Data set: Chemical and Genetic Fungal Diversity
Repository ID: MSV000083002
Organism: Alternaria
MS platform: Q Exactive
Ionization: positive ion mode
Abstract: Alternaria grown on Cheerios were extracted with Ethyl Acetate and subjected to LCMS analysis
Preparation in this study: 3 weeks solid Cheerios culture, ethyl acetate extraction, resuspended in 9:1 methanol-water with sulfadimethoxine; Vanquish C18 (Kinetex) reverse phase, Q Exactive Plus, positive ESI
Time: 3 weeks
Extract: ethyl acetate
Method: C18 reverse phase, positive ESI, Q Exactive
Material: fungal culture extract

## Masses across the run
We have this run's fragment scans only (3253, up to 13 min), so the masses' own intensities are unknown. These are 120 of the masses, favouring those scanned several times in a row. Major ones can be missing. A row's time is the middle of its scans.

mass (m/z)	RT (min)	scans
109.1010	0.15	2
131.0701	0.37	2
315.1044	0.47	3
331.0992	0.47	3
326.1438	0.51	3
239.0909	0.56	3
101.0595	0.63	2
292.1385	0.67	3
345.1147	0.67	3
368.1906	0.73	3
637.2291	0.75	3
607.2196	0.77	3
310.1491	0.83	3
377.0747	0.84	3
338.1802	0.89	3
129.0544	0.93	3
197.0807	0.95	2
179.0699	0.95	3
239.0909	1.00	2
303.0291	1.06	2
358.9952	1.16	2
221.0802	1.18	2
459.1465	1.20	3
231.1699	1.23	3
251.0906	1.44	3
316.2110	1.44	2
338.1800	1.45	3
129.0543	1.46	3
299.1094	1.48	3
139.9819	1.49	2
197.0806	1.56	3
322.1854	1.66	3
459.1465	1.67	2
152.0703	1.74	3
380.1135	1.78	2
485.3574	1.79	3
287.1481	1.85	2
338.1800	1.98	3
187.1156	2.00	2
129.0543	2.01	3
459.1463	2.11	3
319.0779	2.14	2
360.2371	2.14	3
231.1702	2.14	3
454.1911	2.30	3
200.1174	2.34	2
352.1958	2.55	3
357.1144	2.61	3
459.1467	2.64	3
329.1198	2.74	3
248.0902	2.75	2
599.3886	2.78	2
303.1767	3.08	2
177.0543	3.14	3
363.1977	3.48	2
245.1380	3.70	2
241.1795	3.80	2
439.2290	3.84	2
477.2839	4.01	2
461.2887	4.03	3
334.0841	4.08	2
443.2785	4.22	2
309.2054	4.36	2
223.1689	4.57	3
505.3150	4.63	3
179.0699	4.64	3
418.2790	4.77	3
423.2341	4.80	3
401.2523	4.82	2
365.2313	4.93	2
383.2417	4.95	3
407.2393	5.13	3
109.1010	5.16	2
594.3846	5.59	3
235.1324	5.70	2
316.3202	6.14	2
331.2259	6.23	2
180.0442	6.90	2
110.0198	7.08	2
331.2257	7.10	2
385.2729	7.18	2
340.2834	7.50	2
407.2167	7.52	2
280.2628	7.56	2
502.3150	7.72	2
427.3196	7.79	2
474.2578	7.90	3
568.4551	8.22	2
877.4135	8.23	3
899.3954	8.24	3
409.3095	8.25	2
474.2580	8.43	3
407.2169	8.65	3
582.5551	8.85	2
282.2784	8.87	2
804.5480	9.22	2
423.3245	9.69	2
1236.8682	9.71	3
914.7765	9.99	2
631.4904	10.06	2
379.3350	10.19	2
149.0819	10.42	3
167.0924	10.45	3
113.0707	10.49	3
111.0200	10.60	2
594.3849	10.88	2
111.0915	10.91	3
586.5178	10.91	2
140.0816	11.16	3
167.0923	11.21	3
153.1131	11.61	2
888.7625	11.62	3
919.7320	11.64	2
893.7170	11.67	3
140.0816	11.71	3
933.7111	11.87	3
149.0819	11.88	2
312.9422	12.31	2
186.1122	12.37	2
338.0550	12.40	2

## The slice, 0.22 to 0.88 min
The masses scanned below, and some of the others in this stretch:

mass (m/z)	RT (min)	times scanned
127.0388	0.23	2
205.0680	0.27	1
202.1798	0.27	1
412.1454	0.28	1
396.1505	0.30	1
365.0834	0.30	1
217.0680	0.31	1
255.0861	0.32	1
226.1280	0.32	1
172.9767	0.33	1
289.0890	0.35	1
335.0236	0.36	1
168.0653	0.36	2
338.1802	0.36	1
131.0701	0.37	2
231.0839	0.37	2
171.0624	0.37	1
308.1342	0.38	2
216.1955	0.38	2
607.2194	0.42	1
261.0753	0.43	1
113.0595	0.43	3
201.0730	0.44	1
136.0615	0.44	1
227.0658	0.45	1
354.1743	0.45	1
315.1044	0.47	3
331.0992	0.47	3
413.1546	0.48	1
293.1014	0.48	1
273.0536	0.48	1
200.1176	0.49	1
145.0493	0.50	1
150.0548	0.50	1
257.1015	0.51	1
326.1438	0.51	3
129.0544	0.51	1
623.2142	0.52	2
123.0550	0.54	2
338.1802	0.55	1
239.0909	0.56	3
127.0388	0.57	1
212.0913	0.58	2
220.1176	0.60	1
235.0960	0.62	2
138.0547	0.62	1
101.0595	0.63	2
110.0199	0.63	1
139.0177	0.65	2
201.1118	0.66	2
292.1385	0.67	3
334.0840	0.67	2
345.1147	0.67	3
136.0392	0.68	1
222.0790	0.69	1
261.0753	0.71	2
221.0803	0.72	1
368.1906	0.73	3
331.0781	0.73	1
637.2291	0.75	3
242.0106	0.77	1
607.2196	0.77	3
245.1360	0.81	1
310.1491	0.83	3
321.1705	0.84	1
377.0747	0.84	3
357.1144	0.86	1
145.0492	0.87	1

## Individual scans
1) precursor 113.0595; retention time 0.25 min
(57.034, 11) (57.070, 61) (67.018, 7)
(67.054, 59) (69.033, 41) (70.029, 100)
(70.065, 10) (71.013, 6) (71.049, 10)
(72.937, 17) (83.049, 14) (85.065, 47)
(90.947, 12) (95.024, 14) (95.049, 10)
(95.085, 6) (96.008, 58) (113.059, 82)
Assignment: Losses from the precursor: CO to 85.065, CH2O to 83.049, CH2O2 to 67.054. Small ions: 95.049 C6H7O+, 85.065 C5H9O+, 83.049 C5H7O+, 71.049 C4H7O+, 71.013 C3H3O2+, 70.029 C3H4NO+, 69.033 C4H5O+, 67.054 C5H7+, 67.018 C4H3O+, 57.070 C4H9+, 57.034 C3H5O+.

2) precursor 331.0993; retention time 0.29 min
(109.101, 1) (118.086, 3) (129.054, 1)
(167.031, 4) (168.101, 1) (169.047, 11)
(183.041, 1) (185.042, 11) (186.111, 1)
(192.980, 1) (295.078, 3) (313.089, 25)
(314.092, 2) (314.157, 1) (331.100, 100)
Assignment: Ion C12H20NaO9+, likely [M+Na]+ of C12H20O9; structure open.
Fragment ions: m/z 331.100 precursor; m/z 313.089 C12H18NaO8+ loss of H2O; m/z 185.042 C6H10NaO5+; m/z 169.047 C6H10NaO4+; m/z 167.031 C6H8NaO4+

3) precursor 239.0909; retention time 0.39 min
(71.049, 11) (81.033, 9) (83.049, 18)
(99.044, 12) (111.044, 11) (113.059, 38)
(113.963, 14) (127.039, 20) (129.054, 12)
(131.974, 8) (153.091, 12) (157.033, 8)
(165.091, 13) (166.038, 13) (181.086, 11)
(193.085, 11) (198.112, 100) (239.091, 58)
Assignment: Ion C12H15O5+, likely [M+H]+ of C12H14O5; structure open.
Fragment ions: m/z 239.091 precursor; m/z 193.085 C11H13O3+ loss of CH2O2; m/z 181.086 C10H13O3+ loss of C2H2O2; m/z 165.091 C10H13O2+ loss of C2H2O3; m/z 153.091 C9H13O2+ loss of C3H2O3; m/z 129.054 C6H9O3+; m/z 127.039 C6H7O3+; m/z 113.059 C6H9O2+; m/z 111.044 C6H7O2+; m/z 99.044 C5H7O2+; m/z 83.049 C5H7O+; m/z 81.033 C5H5O+; m/z 71.049 C4H7O+
Structure candidates for C12H14O5 [M+H]+, most likely first: 4-(2,5-dimethyl-4-oxofuran-3-yl)oxy-2,5-dimethylfuran-3-one, CC1=C(OC2=C(C)OC(C)C2=O)C(=O)C(C)O1 12%; not listed 88%

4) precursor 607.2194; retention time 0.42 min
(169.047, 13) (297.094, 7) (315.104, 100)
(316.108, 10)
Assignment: Tentative composition C24H40NaO16+.
Fragment ions: m/z 315.104 C12H20NaO8+; m/z 297.094 C12H18NaO7+; m/z 169.047 C6H10NaO4+

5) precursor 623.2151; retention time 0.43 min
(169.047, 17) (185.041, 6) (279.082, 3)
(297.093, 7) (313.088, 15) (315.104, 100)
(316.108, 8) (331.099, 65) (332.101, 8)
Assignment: Ion C24H40NaO17+, likely [M+Na]+ of C24H40O17; structure open.
Fragment ions: m/z 331.099 C12H20NaO9+; m/z 315.104 C12H20NaO8+; m/z 313.088 C12H18NaO8+; m/z 297.093 C12H18NaO7+; m/z 185.041 C6H10NaO5+; m/z 169.047 C6H10NaO4+

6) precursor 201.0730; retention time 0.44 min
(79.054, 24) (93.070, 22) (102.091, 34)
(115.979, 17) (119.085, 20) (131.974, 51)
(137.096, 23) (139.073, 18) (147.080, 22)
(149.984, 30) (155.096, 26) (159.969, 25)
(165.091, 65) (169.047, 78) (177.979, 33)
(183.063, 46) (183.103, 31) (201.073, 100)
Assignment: Tentative composition C7H14NaO5+. This ion alone may not settle the call.

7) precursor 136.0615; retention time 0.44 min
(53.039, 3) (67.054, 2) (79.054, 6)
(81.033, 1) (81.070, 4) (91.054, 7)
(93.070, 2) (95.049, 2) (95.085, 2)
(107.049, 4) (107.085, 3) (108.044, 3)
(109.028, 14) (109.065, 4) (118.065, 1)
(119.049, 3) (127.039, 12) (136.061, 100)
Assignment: Tentative composition C5H6N5+.

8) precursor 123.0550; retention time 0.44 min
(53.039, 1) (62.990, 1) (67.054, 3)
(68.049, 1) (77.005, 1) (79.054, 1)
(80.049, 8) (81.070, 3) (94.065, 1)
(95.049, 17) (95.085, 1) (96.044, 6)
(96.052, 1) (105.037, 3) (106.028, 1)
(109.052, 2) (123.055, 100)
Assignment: The ion is C6H7N2O+.

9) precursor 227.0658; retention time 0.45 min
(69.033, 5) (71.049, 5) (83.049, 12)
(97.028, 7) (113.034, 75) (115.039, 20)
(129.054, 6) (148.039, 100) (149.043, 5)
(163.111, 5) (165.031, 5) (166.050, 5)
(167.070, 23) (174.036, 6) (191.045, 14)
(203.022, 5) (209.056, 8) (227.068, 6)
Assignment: Ion C9H11N2O5+, likely [M+H]+ of C9H10N2O5; structure open.
Fragment ions: m/z 227.068 precursor; m/z 209.056 C9H9N2O4+ loss of H2O; m/z 191.045 C9H7N2O3+ loss of 2 H2O; m/z 166.050 C8H8NO3+ loss of CH3NO2; m/z 148.039 C8H6NO2+ loss of CH5NO3; m/z 129.054 C6H9O3+ loss of C3H2N2O2; m/z 113.034 C4H5N2O2+; m/z 97.028 C5H5O2+; m/z 83.049 C5H7O+; m/z 71.049 C4H7O+; m/z 69.033 C4H5O+
Structure candidates for C9H10N2O5 [M+H]+, most likely first: O=c1ccn(C2=CC(O)C(CO)O2)c(=O)[nH]1 16%; O=c1ccn(C2OC(CO)=CC2O)c(=O)[nH]1 12%; O=c1ccn2c(n1)OCC1OC2C(O)C1O 4%; O=c1ccn2c(n1)OC1C(CO)OC2C1O 3%; not listed 65%

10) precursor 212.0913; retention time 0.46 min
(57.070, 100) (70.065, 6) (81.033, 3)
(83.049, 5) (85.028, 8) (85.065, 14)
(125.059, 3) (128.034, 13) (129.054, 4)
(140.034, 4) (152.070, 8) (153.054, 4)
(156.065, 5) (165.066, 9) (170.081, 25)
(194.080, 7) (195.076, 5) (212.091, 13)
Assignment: The ion is C10H14NO4+.
Fragment ions: m/z 212.091 precursor; m/z 194.080 C10H12NO3+ loss of H2O; m/z 170.081 C8H12NO3+ loss of C2H2O; m/z 156.065 C7H10NO3+ loss of C3H4O; m/z 152.070 C8H10NO2+ loss of C2H4O2; m/z 140.034 C6H6NO3+ loss of C4H8O; m/z 128.034 C5H6NO3+ loss of C5H8O; m/z 85.065 C5H9O+; m/z 85.028 C4H5O2+; m/z 83.049 C5H7O+; m/z 70.065 C4H8N+; m/z 57.070 C4H9+

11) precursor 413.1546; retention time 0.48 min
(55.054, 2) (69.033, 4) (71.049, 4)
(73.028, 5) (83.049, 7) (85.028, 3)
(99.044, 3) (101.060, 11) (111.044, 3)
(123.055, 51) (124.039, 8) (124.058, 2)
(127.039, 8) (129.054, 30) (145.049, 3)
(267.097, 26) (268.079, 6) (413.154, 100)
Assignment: Tentative composition C18H25N2O9+.
Fragment ions: m/z 413.154 precursor; m/z 267.097 C12H15N2O5+; m/z 145.049 C6H9O4+; m/z 129.054 C6H9O3+; m/z 127.039 C6H7O3+; m/z 124.039 C6H6NO2+; m/z 123.055 C6H7N2O+; m/z 111.044 C6H7O2+; m/z 101.060 C5H9O2+; m/z 99.044 C5H7O2+; m/z 85.028 C4H5O2+; m/z 83.049 C5H7O+; m/z 73.028 C3H5O2+; m/z 71.049 C4H7O+; m/z 69.033 C4H5O+

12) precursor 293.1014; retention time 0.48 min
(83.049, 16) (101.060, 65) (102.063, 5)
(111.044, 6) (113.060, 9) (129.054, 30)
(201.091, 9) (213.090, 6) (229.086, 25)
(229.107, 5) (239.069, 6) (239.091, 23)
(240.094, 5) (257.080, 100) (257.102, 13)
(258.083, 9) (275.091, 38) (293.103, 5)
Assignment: Tentatively Altenuene, COc1cc(O)c2c(c1)C1=CC(O)C(O)CC1(C)OC2=O or a related isomer (C15H16O6, [M+H]+).
Fragment ions: m/z 293.103 precursor; m/z 275.091 C15H15O5+ loss of H2O; m/z 257.080 C15H13O4+ loss of 2 H2O; m/z 239.091 C12H15O5+ loss of C3H2O; m/z 239.069 C15H11O3+ loss of 3 H2O; m/z 229.086 C14H13O3+ loss of CH2O2 + H2O; m/z 213.090 C14H13O2+ loss of CH4O4; m/z 201.091 C13H13O2+ loss of C2H4O4; m/z 129.054 C6H9O3+; m/z 113.060 C6H9O2+; m/z 111.044 C6H7O2+; m/z 101.060 C5H9O2+; m/z 83.049 C5H7O+
Structure candidates for C15H16O6 [M+H]+, most likely first: Altenuene, COc1cc(O)c2c(c1)C1=CC(O)C(O)CC1(C)OC2=O 13%; not listed 87%

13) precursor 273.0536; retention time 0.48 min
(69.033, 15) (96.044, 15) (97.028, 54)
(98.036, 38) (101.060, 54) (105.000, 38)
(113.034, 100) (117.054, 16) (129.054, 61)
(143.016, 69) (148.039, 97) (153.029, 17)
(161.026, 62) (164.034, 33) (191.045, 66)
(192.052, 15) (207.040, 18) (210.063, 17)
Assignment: Tentative composition C10H13N2O5S+.
Fragment ions: m/z 210.063 C9H10N2O4+•; m/z 207.040 C9H7N2O4+; m/z 192.052 C9H8N2O3+•; m/z 191.045 C9H7N2O3+; m/z 164.034 C8H6NO3+; m/z 161.026 C6H9O3S+; m/z 153.029 C6H5N2O3+; m/z 148.039 C8H6NO2+; m/z 143.016 C6H7O2S+; m/z 129.054 C6H9O3+; m/z 117.054 C5H9O3+; m/z 113.034 C4H5N2O2+; m/z 105.000 C3H5O2S+; m/z 101.060 C5H9O2+; m/z 97.028 C5H5O2+; m/z 96.044 C5H6NO+; m/z 69.033 C4H5O+

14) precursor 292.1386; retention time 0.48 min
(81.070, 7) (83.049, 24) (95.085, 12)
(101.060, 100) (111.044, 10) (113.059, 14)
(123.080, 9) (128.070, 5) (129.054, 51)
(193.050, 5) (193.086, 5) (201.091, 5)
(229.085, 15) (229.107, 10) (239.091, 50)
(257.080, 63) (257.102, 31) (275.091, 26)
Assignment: Ion C12H22NO7+, likely [M+NH4]+ of C12H18O7; structure open.
Fragment ions: m/z 257.102 C12H17O6+ loss of H2O + NH3; m/z 239.091 C12H15O5+ loss of 2 H2O + NH3; m/z 229.107 C11H17O5+ loss of CH5NO2; m/z 193.086 C11H13O3+; m/z 193.050 C10H9O4+; m/z 129.054 C6H9O3+; m/z 123.080 C8H11O+; m/z 113.059 C6H9O2+; m/z 111.044 C6H7O2+; m/z 101.060 C5H9O2+; m/z 95.085 C7H11+; m/z 83.049 C5H7O+; m/z 81.070 C6H9+

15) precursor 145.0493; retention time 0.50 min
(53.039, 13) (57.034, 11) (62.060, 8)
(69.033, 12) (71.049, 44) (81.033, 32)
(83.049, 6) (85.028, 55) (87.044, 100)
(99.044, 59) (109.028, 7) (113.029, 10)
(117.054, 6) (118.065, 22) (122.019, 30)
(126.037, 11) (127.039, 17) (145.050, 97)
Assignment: The ion is C6H9O4+.
Fragment ions: m/z 145.050 precursor; m/z 127.039 C6H7O3+ loss of H2O; m/z 117.054 C5H9O3+ loss of CO; m/z 109.028 C6H5O2+ loss of 2 H2O; m/z 99.044 C5H7O2+ loss of CH2O2; m/z 87.044 C4H7O2+ loss of C2H2O2; m/z 85.028 C4H5O2+ loss of C2H4O2; m/z 83.049 C5H7O+ loss of CH2O3; m/z 81.033 C5H5O+ loss of CH2O2 + H2O; m/z 71.049 C4H7O+ loss of C2H2O3; m/z 69.033 C4H5O+ loss of C2H4O3; m/z 57.034 C3H5O+ loss of C3H4O3; m/z 53.039 C4H5+ loss of C2H4O4

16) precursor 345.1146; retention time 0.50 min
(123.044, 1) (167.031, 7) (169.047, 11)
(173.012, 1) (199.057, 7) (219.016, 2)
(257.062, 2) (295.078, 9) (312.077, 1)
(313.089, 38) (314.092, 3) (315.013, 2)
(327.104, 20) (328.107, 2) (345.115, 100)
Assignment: Ion C13H22NaO9+, likely [M+Na]+ of C13H22O9; structure open.
Fragment ions: m/z 345.115 precursor; m/z 327.104 C13H20NaO8+ loss of H2O; m/z 313.089 C12H18NaO8+ loss of CH4O; m/z 257.062 C9H14NaO7+ loss of C4H8O2; m/z 199.057 C7H12NaO5+; m/z 169.047 C6H10NaO4+; m/z 167.031 C6H8NaO4+

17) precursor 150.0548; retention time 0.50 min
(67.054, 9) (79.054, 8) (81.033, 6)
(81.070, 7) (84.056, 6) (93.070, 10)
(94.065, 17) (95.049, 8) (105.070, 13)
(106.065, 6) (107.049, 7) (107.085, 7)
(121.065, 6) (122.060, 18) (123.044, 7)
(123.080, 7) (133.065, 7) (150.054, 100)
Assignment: The ion is C8H8NO2+.
Fragment ions: m/z 150.054 precursor; m/z 123.044 C7H7O2+ loss of HCN; m/z 122.060 C7H8NO+ loss of CO; m/z 107.049 C7H7O+ loss of HNCO; m/z 106.065 C7H8N+ loss of CO2; m/z 95.049 C6H7O+ loss of C2HNO; m/z 94.065 C6H8N+ loss of C2O2; m/z 81.033 C5H5O+ loss of C3H3NO; m/z 79.054 C6H7+ loss of C2HNO2; m/z 67.054 C5H7+ loss of C3HNO2

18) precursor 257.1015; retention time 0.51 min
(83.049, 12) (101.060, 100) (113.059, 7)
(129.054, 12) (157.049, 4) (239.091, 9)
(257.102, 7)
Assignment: The ion is C12H17O6+.
Fragment ions: m/z 257.102 precursor; m/z 239.091 C12H15O5+ loss of H2O; m/z 157.049 C7H9O4+; m/z 129.054 C6H9O3+; m/z 113.059 C6H9O2+; m/z 101.060 C5H9O2+; m/z 83.049 C5H7O+

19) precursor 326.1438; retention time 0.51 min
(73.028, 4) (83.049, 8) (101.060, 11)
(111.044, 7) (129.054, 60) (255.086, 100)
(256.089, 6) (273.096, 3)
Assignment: This mass peaks at the same time as that of scan 2, and together they fit one molecule, C12H20O9, as [M+Na]+ there and [M+NH4]+ here. That would make the ion C12H24NO9+.
Fragment ions: m/z 255.086 C12H15O6+; m/z 129.054 C6H9O3+; m/z 111.044 C6H7O2+; m/z 101.060 C5H9O2+; m/z 83.049 C5H7O+
Structure candidates for C12H20O9 [M+NH4]+, most likely first: O=CC(O)C(O)C(O)C(O)COC(=O)CCCCC(=O)O 14%; O=CC(OC(=O)CCCCC(=O)O)C(O)C(O)C(O)CO 6%; not listed 80%

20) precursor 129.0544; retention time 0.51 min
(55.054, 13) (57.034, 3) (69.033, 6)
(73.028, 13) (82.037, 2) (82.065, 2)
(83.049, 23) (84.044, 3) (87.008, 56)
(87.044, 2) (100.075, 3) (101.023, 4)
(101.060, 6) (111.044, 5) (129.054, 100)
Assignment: The ion is C6H9O3+.
Fragment ions: m/z 129.054 precursor; m/z 111.044 C6H7O2+ loss of H2O; m/z 101.060 C5H9O2+ loss of CO; m/z 101.023 C4H5O3+ loss of C2H4; m/z 87.008 C3H3O3+ loss of C3H6; m/z 83.049 C5H7O+ loss of CH2O2; m/z 73.028 C3H5O2+ loss of C3H4O; m/z 69.033 C4H5O+ loss of C2H4O2; m/z 57.034 C3H5O+ loss of C3H4O2; m/z 55.054 C4H7+ loss of C2H2O3

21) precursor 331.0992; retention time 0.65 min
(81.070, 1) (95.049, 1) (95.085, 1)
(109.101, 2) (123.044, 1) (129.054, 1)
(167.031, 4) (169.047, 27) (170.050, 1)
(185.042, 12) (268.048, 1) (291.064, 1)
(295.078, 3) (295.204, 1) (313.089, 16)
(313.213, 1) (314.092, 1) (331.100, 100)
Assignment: Ion C12H20NaO9+, likely [M+Na]+ of C12H20O9; structure open.
Fragment ions: m/z 331.100 precursor; m/z 313.089 C12H18NaO8+ loss of H2O; m/z 185.042 C6H10NaO5+; m/z 169.047 C6H10NaO4+; m/z 167.031 C6H8NaO4+; m/z 109.101 C8H13+

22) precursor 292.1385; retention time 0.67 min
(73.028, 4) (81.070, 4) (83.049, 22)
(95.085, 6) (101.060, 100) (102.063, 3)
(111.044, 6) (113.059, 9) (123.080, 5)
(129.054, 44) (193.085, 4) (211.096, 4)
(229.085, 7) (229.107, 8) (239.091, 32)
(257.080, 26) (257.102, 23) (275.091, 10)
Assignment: Ion C12H22NO7+, likely [M+NH4]+ of C12H18O7; structure open.
Fragment ions: m/z 257.102 C12H17O6+ loss of H2O + NH3; m/z 239.091 C12H15O5+ loss of 2 H2O + NH3; m/z 229.107 C11H17O5+ loss of CH5NO2; m/z 129.054 C6H9O3+; m/z 123.080 C8H11O+; m/z 113.059 C6H9O2+; m/z 111.044 C6H7O2+; m/z 101.060 C5H9O2+; m/z 95.085 C7H11+; m/z 83.049 C5H7O+

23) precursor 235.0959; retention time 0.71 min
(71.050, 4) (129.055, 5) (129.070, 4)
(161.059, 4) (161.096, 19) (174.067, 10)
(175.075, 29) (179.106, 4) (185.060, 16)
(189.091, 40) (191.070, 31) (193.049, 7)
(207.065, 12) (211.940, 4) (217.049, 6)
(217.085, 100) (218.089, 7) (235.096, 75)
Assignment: Ion C13H15O4+, likely [M+H]+ of C13H14O4; structure open.
Fragment ions: m/z 235.096 precursor; m/z 217.085 C13H13O3+ loss of H2O; m/z 207.065 C11H11O4+ loss of C2H4; m/z 193.049 C10H9O4+ loss of C3H6; m/z 191.070 C11H11O3+ loss of C2H4O; m/z 189.091 C12H13O2+ loss of CH2O2; m/z 185.060 C12H9O2+; m/z 175.075 C11H11O2+ loss of C2H4O2; m/z 174.067 C11H10O2+•; m/z 161.096 C11H13O+ loss of C2H2O3; m/z 161.059 C10H9O2+ loss of C3H6O2; m/z 129.070 C10H9+; m/z 129.055 C6H9O3+

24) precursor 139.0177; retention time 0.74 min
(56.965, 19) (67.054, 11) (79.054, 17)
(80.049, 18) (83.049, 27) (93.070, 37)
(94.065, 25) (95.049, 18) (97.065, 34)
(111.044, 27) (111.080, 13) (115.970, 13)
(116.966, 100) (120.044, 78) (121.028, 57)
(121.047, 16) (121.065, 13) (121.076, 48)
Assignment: No annotation.

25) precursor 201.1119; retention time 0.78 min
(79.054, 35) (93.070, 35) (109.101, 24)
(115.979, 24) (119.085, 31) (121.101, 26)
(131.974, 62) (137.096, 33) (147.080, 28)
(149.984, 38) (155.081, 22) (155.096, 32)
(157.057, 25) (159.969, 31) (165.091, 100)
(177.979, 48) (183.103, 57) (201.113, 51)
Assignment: Ion C10H17O4+, likely [M+H]+ of C10H16O4; structure open.

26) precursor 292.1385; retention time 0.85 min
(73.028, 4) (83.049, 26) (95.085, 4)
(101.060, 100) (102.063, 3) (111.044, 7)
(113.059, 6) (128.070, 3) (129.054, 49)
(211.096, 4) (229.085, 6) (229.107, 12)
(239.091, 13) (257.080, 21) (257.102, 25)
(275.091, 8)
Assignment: Ion C12H22NO7+, likely [M+NH4]+ of C12H18O7; structure open.
Fragment ions: m/z 257.102 C12H17O6+ loss of H2O + NH3; m/z 239.091 C12H15O5+ loss of 2 H2O + NH3; m/z 229.107 C11H17O5+ loss of CH5NO2; m/z 211.096 C11H15O4+; m/z 129.054 C6H9O3+; m/z 113.059 C6H9O2+; m/z 111.044 C6H7O2+; m/z 101.060 C5H9O2+; m/z 83.049 C5H7O+; m/z 73.028 C3H5O2+

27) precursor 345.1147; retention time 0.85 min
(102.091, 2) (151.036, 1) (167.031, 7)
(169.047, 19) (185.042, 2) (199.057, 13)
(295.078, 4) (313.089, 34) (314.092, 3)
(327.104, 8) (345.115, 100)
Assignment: Ion C13H22NaO9+, likely [M+Na]+ of C13H22O9; structure open.
Fragment ions: m/z 345.115 precursor; m/z 327.104 C13H20NaO8+ loss of H2O; m/z 313.089 C12H18NaO8+ loss of CH4O; m/z 199.057 C7H12NaO5+; m/z 185.042 C6H10NaO5+; m/z 169.047 C6H10NaO4+; m/z 167.031 C6H8NaO4+

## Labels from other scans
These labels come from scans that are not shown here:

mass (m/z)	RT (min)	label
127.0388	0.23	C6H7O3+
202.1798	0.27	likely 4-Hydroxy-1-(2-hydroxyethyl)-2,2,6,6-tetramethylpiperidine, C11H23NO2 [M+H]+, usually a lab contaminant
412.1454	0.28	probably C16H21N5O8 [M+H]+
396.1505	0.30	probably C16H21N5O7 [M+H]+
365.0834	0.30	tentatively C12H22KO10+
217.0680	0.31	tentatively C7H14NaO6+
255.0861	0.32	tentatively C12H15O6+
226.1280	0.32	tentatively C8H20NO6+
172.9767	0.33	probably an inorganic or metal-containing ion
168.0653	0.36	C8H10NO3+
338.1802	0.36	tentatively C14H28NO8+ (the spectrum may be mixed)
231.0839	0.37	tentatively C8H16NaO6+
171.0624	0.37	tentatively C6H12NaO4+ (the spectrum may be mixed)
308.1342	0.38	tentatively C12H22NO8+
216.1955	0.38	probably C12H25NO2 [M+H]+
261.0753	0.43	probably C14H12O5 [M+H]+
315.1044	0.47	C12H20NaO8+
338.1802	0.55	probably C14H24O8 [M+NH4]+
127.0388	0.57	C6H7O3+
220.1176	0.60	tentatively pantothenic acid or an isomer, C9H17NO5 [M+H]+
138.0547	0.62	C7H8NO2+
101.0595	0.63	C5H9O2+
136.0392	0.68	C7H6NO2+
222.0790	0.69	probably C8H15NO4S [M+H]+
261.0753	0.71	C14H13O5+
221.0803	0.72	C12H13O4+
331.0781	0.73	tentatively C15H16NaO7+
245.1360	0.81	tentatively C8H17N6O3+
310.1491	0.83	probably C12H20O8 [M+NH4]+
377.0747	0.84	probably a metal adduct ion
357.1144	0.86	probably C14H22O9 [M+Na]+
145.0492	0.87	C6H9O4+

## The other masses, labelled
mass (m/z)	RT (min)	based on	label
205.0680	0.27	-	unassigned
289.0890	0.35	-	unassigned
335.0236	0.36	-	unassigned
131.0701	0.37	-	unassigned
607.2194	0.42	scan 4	tentatively C24H40NaO16+
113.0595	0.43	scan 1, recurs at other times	unassigned (perhaps background, or a peak's tail)
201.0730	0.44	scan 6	tentatively C7H14NaO5+
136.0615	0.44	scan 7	tentatively C5H6N5+
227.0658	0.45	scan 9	probably C9H10N2O5 [M+H]+
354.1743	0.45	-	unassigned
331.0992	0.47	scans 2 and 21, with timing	probably [M+Na]+ of the molecule that gives 326.1438 (C12H20O9)
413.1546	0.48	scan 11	tentatively C18H25N2O9+
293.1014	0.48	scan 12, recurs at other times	tentatively Altenuene or an isomer, C15H16O6 [M+H]+ (perhaps background, or a peak's tail)
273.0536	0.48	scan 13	tentatively C10H13N2O5S+
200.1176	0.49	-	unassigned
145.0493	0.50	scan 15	C6H9O4+
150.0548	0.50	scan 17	C8H8NO2+
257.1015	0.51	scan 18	C12H17O6+
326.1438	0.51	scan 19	probably C12H20O9 [M+NH4]+
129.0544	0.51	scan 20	C6H9O3+
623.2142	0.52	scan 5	probably C24H40O17 [M+Na]+
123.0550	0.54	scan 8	probably C6H7N2O+
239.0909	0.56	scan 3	probably C12H14O5 [M+H]+
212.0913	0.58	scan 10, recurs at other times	C10H14NO4+ (perhaps background, or a peak's tail)
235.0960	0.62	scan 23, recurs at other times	probably C13H14O4 [M+H]+ (perhaps background, or a peak's tail)
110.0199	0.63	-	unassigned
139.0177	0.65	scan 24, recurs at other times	unassigned (perhaps background, or a peak's tail)
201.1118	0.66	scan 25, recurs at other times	probably C10H16O4 [M+H]+ (perhaps background, or a peak's tail)
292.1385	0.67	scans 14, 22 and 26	probably C12H18O7 [M+NH4]+
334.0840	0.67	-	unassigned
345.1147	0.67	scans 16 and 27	probably C13H22O9 [M+Na]+
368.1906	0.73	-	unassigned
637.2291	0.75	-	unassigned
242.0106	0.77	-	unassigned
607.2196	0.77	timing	probably [2M+Na]+ of the molecule that gives 310.1491 (C12H20O8)
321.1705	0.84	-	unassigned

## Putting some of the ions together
- At 0.51 min, 2 masses probably come from one molecule, C12H20O9: 326.1438 [M+NH4]+ and 331.0992 [M+Na]+.
- At 0.83 min, 2 masses probably come from one molecule, C12H20O8: 310.1491 [M+NH4]+ and 607.2196 [2M+Na]+.